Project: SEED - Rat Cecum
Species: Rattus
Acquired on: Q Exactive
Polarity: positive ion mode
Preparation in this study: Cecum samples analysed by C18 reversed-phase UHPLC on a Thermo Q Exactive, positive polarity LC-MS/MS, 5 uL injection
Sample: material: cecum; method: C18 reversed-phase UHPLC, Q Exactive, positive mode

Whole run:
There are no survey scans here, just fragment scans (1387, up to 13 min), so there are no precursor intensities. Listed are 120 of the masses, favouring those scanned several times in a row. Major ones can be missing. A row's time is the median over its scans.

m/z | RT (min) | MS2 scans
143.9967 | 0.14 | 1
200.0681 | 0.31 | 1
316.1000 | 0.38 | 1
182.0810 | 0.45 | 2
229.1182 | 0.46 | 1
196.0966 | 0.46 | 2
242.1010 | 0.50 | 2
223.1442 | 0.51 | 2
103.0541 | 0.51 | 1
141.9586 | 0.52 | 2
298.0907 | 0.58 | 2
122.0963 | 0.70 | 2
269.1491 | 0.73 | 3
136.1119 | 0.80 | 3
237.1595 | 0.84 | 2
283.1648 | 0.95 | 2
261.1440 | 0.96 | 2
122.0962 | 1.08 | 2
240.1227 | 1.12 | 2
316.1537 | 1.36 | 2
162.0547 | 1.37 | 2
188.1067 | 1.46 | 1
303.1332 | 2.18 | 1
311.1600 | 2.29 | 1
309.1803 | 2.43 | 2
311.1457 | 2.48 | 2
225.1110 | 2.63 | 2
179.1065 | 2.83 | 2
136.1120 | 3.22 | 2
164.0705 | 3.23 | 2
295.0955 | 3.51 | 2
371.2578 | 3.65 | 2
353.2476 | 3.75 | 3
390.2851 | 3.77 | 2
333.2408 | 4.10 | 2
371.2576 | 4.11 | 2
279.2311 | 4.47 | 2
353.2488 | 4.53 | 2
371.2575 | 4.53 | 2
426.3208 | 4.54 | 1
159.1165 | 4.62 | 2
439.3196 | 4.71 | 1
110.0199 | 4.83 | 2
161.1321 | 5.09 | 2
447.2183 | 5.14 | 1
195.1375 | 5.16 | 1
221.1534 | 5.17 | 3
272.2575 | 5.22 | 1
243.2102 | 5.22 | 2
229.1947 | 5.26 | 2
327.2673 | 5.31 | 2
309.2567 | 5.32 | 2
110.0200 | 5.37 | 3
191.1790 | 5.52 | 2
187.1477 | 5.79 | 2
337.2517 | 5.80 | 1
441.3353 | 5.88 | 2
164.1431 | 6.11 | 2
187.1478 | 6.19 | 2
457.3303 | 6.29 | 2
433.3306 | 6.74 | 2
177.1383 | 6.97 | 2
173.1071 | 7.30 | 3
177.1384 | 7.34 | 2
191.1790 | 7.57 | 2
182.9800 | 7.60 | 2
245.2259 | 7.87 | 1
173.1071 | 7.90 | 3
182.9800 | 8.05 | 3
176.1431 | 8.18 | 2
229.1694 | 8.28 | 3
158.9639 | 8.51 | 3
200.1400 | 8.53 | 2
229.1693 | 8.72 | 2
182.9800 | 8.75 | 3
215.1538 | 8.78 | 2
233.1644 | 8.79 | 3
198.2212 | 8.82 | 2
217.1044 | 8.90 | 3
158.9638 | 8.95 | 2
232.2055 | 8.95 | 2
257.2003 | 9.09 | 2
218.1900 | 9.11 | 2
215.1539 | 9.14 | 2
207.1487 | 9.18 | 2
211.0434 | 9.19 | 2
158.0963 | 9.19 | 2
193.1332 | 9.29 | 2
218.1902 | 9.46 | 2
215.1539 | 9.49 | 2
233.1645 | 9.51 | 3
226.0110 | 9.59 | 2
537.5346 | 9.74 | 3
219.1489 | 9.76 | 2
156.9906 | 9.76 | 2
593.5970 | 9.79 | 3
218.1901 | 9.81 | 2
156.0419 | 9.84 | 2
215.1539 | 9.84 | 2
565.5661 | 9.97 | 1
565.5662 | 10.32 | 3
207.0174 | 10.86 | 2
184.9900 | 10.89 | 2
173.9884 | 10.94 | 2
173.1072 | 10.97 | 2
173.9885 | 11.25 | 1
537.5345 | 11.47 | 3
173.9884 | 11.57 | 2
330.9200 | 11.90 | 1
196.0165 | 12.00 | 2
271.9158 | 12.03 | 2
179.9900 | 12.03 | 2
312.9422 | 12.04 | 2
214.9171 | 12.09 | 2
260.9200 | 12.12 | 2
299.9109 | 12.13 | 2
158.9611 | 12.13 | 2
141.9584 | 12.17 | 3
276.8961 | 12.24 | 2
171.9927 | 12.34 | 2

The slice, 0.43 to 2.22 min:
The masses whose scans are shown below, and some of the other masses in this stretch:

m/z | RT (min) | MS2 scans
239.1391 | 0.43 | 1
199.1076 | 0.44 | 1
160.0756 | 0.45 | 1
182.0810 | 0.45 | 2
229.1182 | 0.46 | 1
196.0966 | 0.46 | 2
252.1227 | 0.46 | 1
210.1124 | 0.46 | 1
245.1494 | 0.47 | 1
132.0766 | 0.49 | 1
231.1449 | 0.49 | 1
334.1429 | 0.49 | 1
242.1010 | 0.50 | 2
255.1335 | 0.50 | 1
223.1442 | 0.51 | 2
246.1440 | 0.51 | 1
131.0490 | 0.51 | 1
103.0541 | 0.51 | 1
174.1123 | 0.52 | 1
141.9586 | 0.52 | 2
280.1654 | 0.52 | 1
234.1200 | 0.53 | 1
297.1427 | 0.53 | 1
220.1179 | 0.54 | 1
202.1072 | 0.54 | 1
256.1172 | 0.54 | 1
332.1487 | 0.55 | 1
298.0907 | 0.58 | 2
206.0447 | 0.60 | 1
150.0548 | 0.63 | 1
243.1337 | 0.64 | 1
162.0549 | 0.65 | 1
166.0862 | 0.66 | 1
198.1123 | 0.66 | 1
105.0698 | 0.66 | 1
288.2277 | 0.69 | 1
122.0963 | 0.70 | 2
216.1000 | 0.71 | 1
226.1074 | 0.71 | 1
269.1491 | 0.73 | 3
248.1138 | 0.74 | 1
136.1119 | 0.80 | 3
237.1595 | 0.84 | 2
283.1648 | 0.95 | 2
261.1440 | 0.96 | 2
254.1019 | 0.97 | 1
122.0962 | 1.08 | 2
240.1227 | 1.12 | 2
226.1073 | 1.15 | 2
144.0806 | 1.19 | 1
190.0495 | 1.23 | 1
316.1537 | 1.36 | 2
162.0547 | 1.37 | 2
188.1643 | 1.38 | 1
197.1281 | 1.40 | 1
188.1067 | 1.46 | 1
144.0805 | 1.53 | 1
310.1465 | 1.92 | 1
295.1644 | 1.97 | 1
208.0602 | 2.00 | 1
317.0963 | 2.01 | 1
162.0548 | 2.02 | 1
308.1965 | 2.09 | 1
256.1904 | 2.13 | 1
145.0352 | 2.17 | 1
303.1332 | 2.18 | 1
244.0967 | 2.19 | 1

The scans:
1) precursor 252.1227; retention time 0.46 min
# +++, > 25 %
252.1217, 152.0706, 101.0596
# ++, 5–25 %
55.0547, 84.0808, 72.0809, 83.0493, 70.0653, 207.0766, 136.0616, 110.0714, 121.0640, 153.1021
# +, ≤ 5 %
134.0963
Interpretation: Composition C13H18NO4+; not identified further.
Fragment ions: 55.0547 C4H7+; 70.0653 C4H8N+; 72.0809 C4H10N+; 83.0493 C5H7O+; 84.0808 C5H10N+; 101.0596 C5H9O2+; 121.0640 C8H9O+; 134.0963 C9H12N+; 152.0706 C8H10NO2+; 252.1217 precursor

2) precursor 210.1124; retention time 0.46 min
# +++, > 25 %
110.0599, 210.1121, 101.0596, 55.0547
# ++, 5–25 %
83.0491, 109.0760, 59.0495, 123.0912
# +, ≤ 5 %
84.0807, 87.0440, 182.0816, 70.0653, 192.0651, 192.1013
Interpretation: Composition C11H16NO3+; not identified further.
Fragment ions: 55.0547 C4H7+; 59.0495 C3H7O+; 83.0491 C5H7O+; 84.0807 C5H10N+; 87.0440 C4H7O2+; 101.0596 C5H9O2+; 110.0599 C6H8NO+; 210.1121 precursor

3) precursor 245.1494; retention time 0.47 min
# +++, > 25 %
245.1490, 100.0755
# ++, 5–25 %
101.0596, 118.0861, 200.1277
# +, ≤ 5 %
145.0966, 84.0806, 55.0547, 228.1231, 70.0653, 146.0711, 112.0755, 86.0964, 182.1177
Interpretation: Composition C11H21N2O4+; not identified further. Likely class: Carboxylic acids and derivatives.
Fragment ions: 55.0547 C4H7+; 70.0653 C4H8N+; 84.0806 C5H10N+; 86.0964 C5H12N+; 100.0755 C5H10NO+; 101.0596 C5H9O2+; 112.0755 C6H10NO+; 118.0861 C5H12NO2+; 145.0966 C6H13N2O2+; 182.1177 C10H16NO2+; 200.1277 C10H18NO3+; 228.1231 C11H18NO4+; 245.1490 precursor

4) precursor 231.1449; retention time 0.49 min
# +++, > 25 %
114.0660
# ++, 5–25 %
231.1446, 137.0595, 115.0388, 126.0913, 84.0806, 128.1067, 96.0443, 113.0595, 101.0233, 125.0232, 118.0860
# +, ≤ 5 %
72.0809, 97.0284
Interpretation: C9H19N4O3+; most likely C9H18N4O3 as [M+H]+. No structure assigned. Likely class: Carboxylic acids and derivatives.
Fragment ions: 72.0809 C4H10N+; 84.0806 C5H10N+; 96.0443 C5H6NO+; 97.0284 C5H5O2+; 101.0233 C4H5O3+; 113.0595 C6H9O2+; 114.0660 C4H8N3O+; 115.0388 C5H7O3+; 118.0860 C5H12NO2+; 125.0232 C6H5O3+; 126.0913 C7H12NO+; 128.1067 C7H14NO+; 231.1446 precursor

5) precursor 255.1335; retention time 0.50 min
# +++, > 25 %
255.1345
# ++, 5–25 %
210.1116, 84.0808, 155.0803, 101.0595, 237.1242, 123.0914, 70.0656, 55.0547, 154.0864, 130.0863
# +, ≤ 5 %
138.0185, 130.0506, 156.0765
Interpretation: Composition C12H19N2O4+; not identified further. Likely class: Carboxylic acids and derivatives.
Fragment ions: 55.0547 C4H7+; 70.0656 C4H8N+; 84.0808 C5H10N+; 101.0595 C5H9O2+; 123.0914 C7H11N2+; 130.0506 C5H8NO3+; 130.0863 C6H12NO2+; 138.0185 C6H4NO3+; 154.0864 C8H12NO2+; 155.0803 C7H11N2O2+; 210.1116 C11H16NO3+; 255.1345 precursor
Ranked candidates for C12H18N2O4 [M+H]+: Pyridosine, Cc1cc(=O)c(O)cn1CCCCC(N)C(=O)O (0.17); none of these (0.83)

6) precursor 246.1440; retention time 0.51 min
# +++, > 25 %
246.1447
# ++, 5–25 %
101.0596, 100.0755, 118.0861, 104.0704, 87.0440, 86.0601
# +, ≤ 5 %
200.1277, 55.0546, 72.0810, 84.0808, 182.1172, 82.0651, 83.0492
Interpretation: Composition C10H20N3O4+; not identified further.
Fragment ions: 55.0546 C4H7+; 72.0810 C4H10N+; 82.0651 C5H8N+; 83.0492 C5H7O+; 84.0808 C5H10N+; 86.0601 C4H8NO+; 87.0440 C4H7O2+; 100.0755 C5H10NO+; 101.0596 C5H9O2+; 104.0704 C4H10NO2+; 118.0861 C5H12NO2+; 246.1447 precursor

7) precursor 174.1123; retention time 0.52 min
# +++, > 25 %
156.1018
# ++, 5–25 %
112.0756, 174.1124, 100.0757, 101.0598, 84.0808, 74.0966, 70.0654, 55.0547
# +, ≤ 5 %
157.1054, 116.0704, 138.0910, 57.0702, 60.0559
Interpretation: Composition C8H16NO3+; not identified further.
Fragment ions: 55.0547 C4H7+; 70.0654 C4H8N+; 74.0966 C4H12N+; 84.0808 C5H10N+; 100.0757 C5H10NO+; 101.0598 C5H9O2+; 112.0756 C6H10NO+; 156.1018 C8H14NO2+; 174.1124 precursor

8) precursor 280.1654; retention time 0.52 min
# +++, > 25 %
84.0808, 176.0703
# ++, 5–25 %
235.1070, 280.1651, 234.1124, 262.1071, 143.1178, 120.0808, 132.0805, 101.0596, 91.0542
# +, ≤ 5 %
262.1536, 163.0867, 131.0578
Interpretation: Composition C14H22N3O3+; not identified further.
Fragment ions: 84.0808 C5H10N+; 91.0542 C7H7+; 101.0596 C5H9O2+; 120.0808 C8H10N+; 132.0805 C9H10N+; 143.1178 C7H15N2O+; 176.0703 C10H10NO2+; 234.1124 C13H16NO3+; 235.1070 C12H15N2O3+; 280.1651 precursor

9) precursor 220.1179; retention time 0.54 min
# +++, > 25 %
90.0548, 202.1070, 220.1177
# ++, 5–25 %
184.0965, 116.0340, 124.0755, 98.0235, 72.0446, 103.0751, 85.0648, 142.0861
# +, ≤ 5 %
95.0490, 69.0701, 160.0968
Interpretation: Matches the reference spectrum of pantothenic acid. Formula C9H17NO5, ion [M+H]+, structure CC(C)(CO)C(O)C(=O)NCCC(=O)O. Stereochemistry is not determined.
Fragment ions: 69.0701 C5H9+; 72.0446 C3H6NO+; 85.0648 C5H9O+; 90.0548 C3H8NO2+; 95.0490 C6H7O+; 98.0235 C4H4NO2+; 103.0751 C5H11O2+; 116.0340 C4H6NO3+; 124.0755 C7H10NO+; 142.0861 C7H12NO2+; 160.0968 C7H14NO3+; 184.0965 C9H14NO3+; 202.1070 C9H16NO4+; 220.1177 precursor

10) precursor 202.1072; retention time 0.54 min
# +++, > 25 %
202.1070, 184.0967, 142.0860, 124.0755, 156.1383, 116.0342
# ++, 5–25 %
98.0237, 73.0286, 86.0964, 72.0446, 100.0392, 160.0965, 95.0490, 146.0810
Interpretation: Elutes with scan 9, and the two masses fit one molecule, C9H17NO5, as [M+H]+ there and [M+H-H2O]+ here. The ion is then C9H16NO4+.
Fragment ions: 72.0446 C3H6NO+; 73.0286 C3H5O2+; 86.0964 C5H12N+; 95.0490 C6H7O+; 98.0237 C4H4NO2+; 100.0392 C4H6NO2+; 116.0342 C4H6NO3+; 124.0755 C7H10NO+; 142.0860 C7H12NO2+; 146.0810 C6H12NO3+; 160.0965 C7H14NO3+; 184.0967 C9H14NO3+; 202.1070 precursor

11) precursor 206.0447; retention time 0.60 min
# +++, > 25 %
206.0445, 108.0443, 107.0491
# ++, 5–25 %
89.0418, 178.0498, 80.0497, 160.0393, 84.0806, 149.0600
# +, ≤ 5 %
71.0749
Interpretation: Ion formula probably C10H8NO4+.
Fragment ions: 107.0491 C7H7O+; 108.0443 C6H6NO+; 160.0393 C9H6NO2+; 178.0498 C9H8NO3+; 206.0445 precursor
Ranked candidates for C10H7NO4 [M+H]+: xanthurenic acid, O=C(O)c1cc(O)c2cccc(O)c2n1 (0.42); none of these (0.58)

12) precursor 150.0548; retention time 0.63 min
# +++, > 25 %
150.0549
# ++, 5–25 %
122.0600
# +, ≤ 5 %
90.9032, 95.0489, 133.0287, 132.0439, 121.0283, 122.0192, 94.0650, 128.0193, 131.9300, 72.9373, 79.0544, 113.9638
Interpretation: Composition C8H8NO2+; not identified further.
Fragment ions: 79.0544 C6H7+; 94.0650 C6H8N+; 95.0489 C6H7O+; 121.0283 C7H5O2+; 122.0600 C7H8NO+; 132.0439 C8H6NO+; 133.0287 C8H5O2+; 150.0549 precursor

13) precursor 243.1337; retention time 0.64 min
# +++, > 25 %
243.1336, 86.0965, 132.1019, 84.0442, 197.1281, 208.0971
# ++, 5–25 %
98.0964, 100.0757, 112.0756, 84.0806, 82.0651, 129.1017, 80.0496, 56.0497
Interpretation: Composition C11H19N2O4+; not identified further. Likely class: Carboxylic acids and derivatives.
Fragment ions: 56.0497 C3H6N+; 80.0496 C5H6N+; 82.0651 C5H8N+; 84.0442 C4H6NO+; 84.0806 C5H10N+; 86.0965 C5H12N+; 98.0964 C6H12N+; 100.0757 C5H10NO+; 112.0756 C6H10NO+; 129.1017 C6H13N2O+; 132.1019 C6H14NO2+; 197.1281 C10H17N2O2+; 208.0971 C11H14NO3+; 243.1336 precursor

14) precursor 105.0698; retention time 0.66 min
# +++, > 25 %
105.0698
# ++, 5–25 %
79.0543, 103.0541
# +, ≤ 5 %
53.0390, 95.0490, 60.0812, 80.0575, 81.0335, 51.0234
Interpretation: Composition C8H9+; not identified further.
Fragment ions: 53.0390 C4H5+; 79.0543 C6H7+; 105.0698 precursor

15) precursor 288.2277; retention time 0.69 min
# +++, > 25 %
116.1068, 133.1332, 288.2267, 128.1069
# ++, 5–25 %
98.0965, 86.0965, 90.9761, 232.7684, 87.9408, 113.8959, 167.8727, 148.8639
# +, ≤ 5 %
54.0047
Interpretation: C14H30N3O3+; most likely C14H29N3O3 as [M+H]+. No structure assigned. Likely class: Carboxylic acids and derivatives.
Fragment ions: 86.0965 C5H12N+; 98.0965 C6H12N+; 116.1068 C6H14NO+; 128.1069 C7H14NO+; 133.1332 C6H17N2O+; 288.2267 precursor

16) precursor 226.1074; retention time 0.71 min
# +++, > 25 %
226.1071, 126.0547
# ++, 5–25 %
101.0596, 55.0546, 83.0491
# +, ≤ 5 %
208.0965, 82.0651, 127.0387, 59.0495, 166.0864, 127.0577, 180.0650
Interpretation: C11H16NO4+; most likely C11H15NO4 as [M+H]+. No structure assigned.
Fragment ions: 55.0546 C4H7+; 59.0495 C3H7O+; 82.0651 C5H8N+; 83.0491 C5H7O+; 101.0596 C5H9O2+; 126.0547 C6H8NO2+; 127.0387 C6H7O3+; 208.0965 C11H14NO3+; 226.1071 precursor
Ranked candidates for C11H15NO4 [M+H]+: 5-(3-hydroxy-2-methyl-4-oxo-1-pyridinyl)pentanoic acid, Cc1c(O)c(=O)ccn1CCCCC(=O)O (0.17); Cc1cc(O)cc(=O)n1CCCCC(=O)O (in silico) (0.06); none of these (0.77)

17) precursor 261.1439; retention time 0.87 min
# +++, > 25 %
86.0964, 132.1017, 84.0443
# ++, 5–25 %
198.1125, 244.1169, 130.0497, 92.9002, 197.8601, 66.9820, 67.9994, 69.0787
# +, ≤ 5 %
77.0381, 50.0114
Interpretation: Putatively gamma-Glutamylleucine (C11H20N2O5, [M+H]+): CC(C)CC(NC(=O)CCC(N)C(=O)O)C(=O)O Regioisomers cannot be ruled out by MS2.
Fragment ions: 84.0443 C4H6NO+; 86.0964 C5H12N+; 130.0497 C5H8NO3+; 132.1017 C6H14NO2+; 198.1125 C10H16NO3+; 244.1169 C11H18NO5+

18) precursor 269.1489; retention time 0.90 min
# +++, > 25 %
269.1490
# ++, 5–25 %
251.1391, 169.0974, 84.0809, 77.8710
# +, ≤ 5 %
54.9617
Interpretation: Ion formula probably C13H21N2O4+.
Fragment ions: 84.0809 C5H10N+; 169.0974 C8H13N2O2+; 251.1391 C13H19N2O3+; 269.1490 precursor
Ranked candidates for C13H20N2O4 [M+H]+: CNC(=O)C1(C)CCN(C(=O)C(C)=C(C)C(=O)O)C1 (0.23); none of these (0.77)

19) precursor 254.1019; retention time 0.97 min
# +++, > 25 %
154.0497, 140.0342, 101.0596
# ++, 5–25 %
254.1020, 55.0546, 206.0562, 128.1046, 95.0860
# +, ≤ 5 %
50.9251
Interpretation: Composition C12H16NO5+; not identified further. Likely class: Pyridines and derivatives.
Fragment ions: 55.0546 C4H7+; 95.0860 C7H11+; 101.0596 C5H9O2+; 140.0342 C6H6NO3+; 154.0497 C7H8NO3+; 254.1020 precursor

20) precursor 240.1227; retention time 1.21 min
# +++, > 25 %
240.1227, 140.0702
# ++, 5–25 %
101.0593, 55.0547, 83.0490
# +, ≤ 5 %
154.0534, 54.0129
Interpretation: Composition C12H18NO4+; not identified further.
Fragment ions: 55.0547 C4H7+; 83.0490 C5H7O+; 101.0593 C5H9O2+; 140.0702 C7H10NO2+; 240.1227 precursor
Ranked candidates for C12H17NO4 [M+H]+: CCc1c(O)c(=O)ccn1CCCCC(=O)O (in silico) (0.17); none of these (0.83)

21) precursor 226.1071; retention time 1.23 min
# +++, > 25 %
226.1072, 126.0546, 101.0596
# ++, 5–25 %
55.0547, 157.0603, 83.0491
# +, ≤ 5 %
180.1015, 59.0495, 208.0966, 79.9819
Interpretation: Ion formula probably C11H16NO4+.
Fragment ions: 55.0547 C4H7+; 59.0495 C3H7O+; 83.0491 C5H7O+; 101.0596 C5H9O2+; 126.0546 C6H8NO2+; 180.1015 C10H14NO2+; 226.1072 precursor
Ranked candidates for C11H15NO4 [M+H]+: 5-(3-hydroxy-2-methyl-4-oxo-1-pyridinyl)pentanoic acid, Cc1c(O)c(=O)ccn1CCCCC(=O)O (0.35); none of these (0.65)

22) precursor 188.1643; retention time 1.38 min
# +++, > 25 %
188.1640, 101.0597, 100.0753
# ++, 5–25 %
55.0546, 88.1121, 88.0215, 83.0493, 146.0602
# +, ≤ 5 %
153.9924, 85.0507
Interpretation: C10H22NO2+; most likely C10H21NO2 as [M+H]+. No structure assigned.
Fragment ions: 55.0546 C4H7+; 83.0493 C5H7O+; 88.1121 C5H14N+; 100.0753 C5H10NO+; 101.0597 C5H9O2+; 188.1640 precursor

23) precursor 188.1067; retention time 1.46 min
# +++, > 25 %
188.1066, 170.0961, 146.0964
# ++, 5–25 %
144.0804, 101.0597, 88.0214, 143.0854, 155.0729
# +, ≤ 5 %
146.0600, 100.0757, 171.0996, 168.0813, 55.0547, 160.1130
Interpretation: Composition C12H14NO+; not identified further.
Fragment ions: 55.0547 C4H7+; 100.0757 C5H10NO+; 143.0854 C11H11+; 144.0804 C10H10N+; 146.0600 C9H8NO+; 146.0964 C10H12N+; 155.0729 C11H9N+•; 170.0961 C12H12N+; 188.1066 precursor

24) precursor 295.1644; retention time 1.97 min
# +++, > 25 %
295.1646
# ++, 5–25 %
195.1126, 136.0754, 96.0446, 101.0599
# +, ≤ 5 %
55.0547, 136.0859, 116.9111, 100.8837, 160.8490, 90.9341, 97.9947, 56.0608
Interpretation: Composition C15H23N2O4+; not identified further.
Fragment ions: 55.0547 C4H7+; 96.0446 C5H6NO+; 101.0599 C5H9O2+; 136.0754 C8H10NO+; 195.1126 C10H15N2O2+; 295.1646 precursor

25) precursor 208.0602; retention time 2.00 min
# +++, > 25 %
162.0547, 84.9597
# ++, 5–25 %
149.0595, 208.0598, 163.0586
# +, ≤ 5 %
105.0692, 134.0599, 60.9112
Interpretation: C10H10NO4+; most likely C10H9NO4 as [M+H]+. No structure assigned.
Fragment ions: 105.0692 C8H9+; 149.0595 C9H9O2+; 162.0547 C9H8NO2+; 208.0598 precursor

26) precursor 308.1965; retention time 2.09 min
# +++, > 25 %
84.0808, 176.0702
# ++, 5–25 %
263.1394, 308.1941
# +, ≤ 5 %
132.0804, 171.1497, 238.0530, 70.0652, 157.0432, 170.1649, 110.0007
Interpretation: Composition C16H26N3O3+; not identified further.
Fragment ions: 70.0652 C4H8N+; 84.0808 C5H10N+; 132.0804 C9H10N+; 171.1497 C9H19N2O+; 176.0702 C10H10NO2+; 263.1394 C14H19N2O3+; 308.1941 precursor

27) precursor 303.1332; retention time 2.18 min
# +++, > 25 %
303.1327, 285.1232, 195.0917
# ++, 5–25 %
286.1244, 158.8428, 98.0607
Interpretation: C16H19N2O4+; most likely C16H18N2O4 as [M+H]+. No structure assigned.
Fragment ions: 98.0607 C5H8NO+; 195.0917 C13H11N2+; 285.1232 C16H17N2O3+; 303.1327 precursor

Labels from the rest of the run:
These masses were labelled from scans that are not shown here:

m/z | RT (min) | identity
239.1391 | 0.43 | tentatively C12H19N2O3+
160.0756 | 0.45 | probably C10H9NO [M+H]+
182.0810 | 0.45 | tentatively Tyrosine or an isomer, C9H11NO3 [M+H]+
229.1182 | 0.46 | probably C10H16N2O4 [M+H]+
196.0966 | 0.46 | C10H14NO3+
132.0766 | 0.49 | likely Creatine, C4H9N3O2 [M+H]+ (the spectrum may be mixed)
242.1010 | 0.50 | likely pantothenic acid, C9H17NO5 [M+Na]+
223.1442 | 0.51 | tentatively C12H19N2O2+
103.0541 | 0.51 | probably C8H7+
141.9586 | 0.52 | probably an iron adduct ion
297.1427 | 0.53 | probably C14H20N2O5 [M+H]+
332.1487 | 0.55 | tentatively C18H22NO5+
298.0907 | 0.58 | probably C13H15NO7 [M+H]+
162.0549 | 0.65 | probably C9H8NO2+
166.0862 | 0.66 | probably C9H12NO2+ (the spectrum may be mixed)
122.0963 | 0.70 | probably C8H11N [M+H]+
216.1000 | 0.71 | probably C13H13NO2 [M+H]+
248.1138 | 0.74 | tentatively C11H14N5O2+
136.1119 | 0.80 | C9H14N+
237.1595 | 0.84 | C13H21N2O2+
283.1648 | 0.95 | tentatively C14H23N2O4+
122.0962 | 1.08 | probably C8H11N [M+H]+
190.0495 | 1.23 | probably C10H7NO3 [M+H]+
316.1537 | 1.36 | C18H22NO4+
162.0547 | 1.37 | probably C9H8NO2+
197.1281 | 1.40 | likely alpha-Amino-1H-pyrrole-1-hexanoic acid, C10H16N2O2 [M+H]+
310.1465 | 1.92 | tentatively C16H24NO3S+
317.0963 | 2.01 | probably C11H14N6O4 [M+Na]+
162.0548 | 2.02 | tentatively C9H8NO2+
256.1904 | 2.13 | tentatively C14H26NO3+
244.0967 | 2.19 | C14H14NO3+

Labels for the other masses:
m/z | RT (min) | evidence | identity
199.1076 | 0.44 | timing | probably [M+NH4]+ of the molecule that gives 182.0810 (tentatively Tyrosine or an isomer)
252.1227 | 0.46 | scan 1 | C13H18NO4+
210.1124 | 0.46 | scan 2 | C11H16NO3+
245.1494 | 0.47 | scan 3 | C11H21N2O4+
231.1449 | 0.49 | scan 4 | probably C9H18N4O3 [M+H]+
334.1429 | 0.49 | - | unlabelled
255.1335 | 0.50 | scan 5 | C12H19N2O4+
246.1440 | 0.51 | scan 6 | C10H20N3O4+
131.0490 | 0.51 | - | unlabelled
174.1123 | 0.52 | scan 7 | C8H16NO3+
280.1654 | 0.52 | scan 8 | C14H22N3O3+
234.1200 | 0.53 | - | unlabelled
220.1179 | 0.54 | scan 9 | putatively pantothenic acid, C9H17NO5 [M+H]+
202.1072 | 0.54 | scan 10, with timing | probably [M+H-H2O]+ of the molecule that gives 220.1179 (putatively pantothenic acid)
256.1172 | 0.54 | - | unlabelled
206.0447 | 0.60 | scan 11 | tentatively C10H8NO4+
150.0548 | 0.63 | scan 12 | C8H8NO2+
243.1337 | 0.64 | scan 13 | C11H19N2O4+
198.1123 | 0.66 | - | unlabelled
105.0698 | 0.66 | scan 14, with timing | probably [M+H-NH3]+ of the molecule that gives 122.0963 (C8H11N)
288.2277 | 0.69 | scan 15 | probably C14H29N3O3 [M+H]+
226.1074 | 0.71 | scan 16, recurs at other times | probably C11H15NO4 [M+H]+ (perhaps background, or a peak's tail)
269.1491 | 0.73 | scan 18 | tentatively C13H21N2O4+
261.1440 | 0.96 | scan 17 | putatively gamma-Glutamylleucine or an isomer, C11H20N2O5 [M+H]+
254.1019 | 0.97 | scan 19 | C12H16NO5+
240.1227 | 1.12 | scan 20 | C12H18NO4+
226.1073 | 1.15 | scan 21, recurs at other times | tentatively C11H16NO4+ (perhaps background, or a peak's tail)
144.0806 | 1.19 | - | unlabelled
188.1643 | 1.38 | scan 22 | probably C10H21NO2 [M+H]+
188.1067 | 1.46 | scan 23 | C12H14NO+
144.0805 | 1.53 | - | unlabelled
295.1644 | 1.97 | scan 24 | C15H23N2O4+
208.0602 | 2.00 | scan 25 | probably C10H9NO4 [M+H]+
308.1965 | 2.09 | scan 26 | C16H26N3O3+
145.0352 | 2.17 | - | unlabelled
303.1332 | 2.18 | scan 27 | probably C16H18N2O4 [M+H]+

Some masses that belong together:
- At 0.45 min, 2 masses probably come from one molecule, tentatively Tyrosine or an isomer (C9H11NO3): 182.0810 [M+H]+ and 199.1076 [M+NH4]+.
- At 0.54 min, 2 masses probably come from one molecule, putatively pantothenic acid (C9H17NO5): 220.1179 [M+H]+ and 202.1072 [M+H-H2O]+.
- At 0.70 min, 2 masses probably come from one molecule, C8H11N: 122.0963 [M+H]+ and 105.0698 [M+H-NH3]+.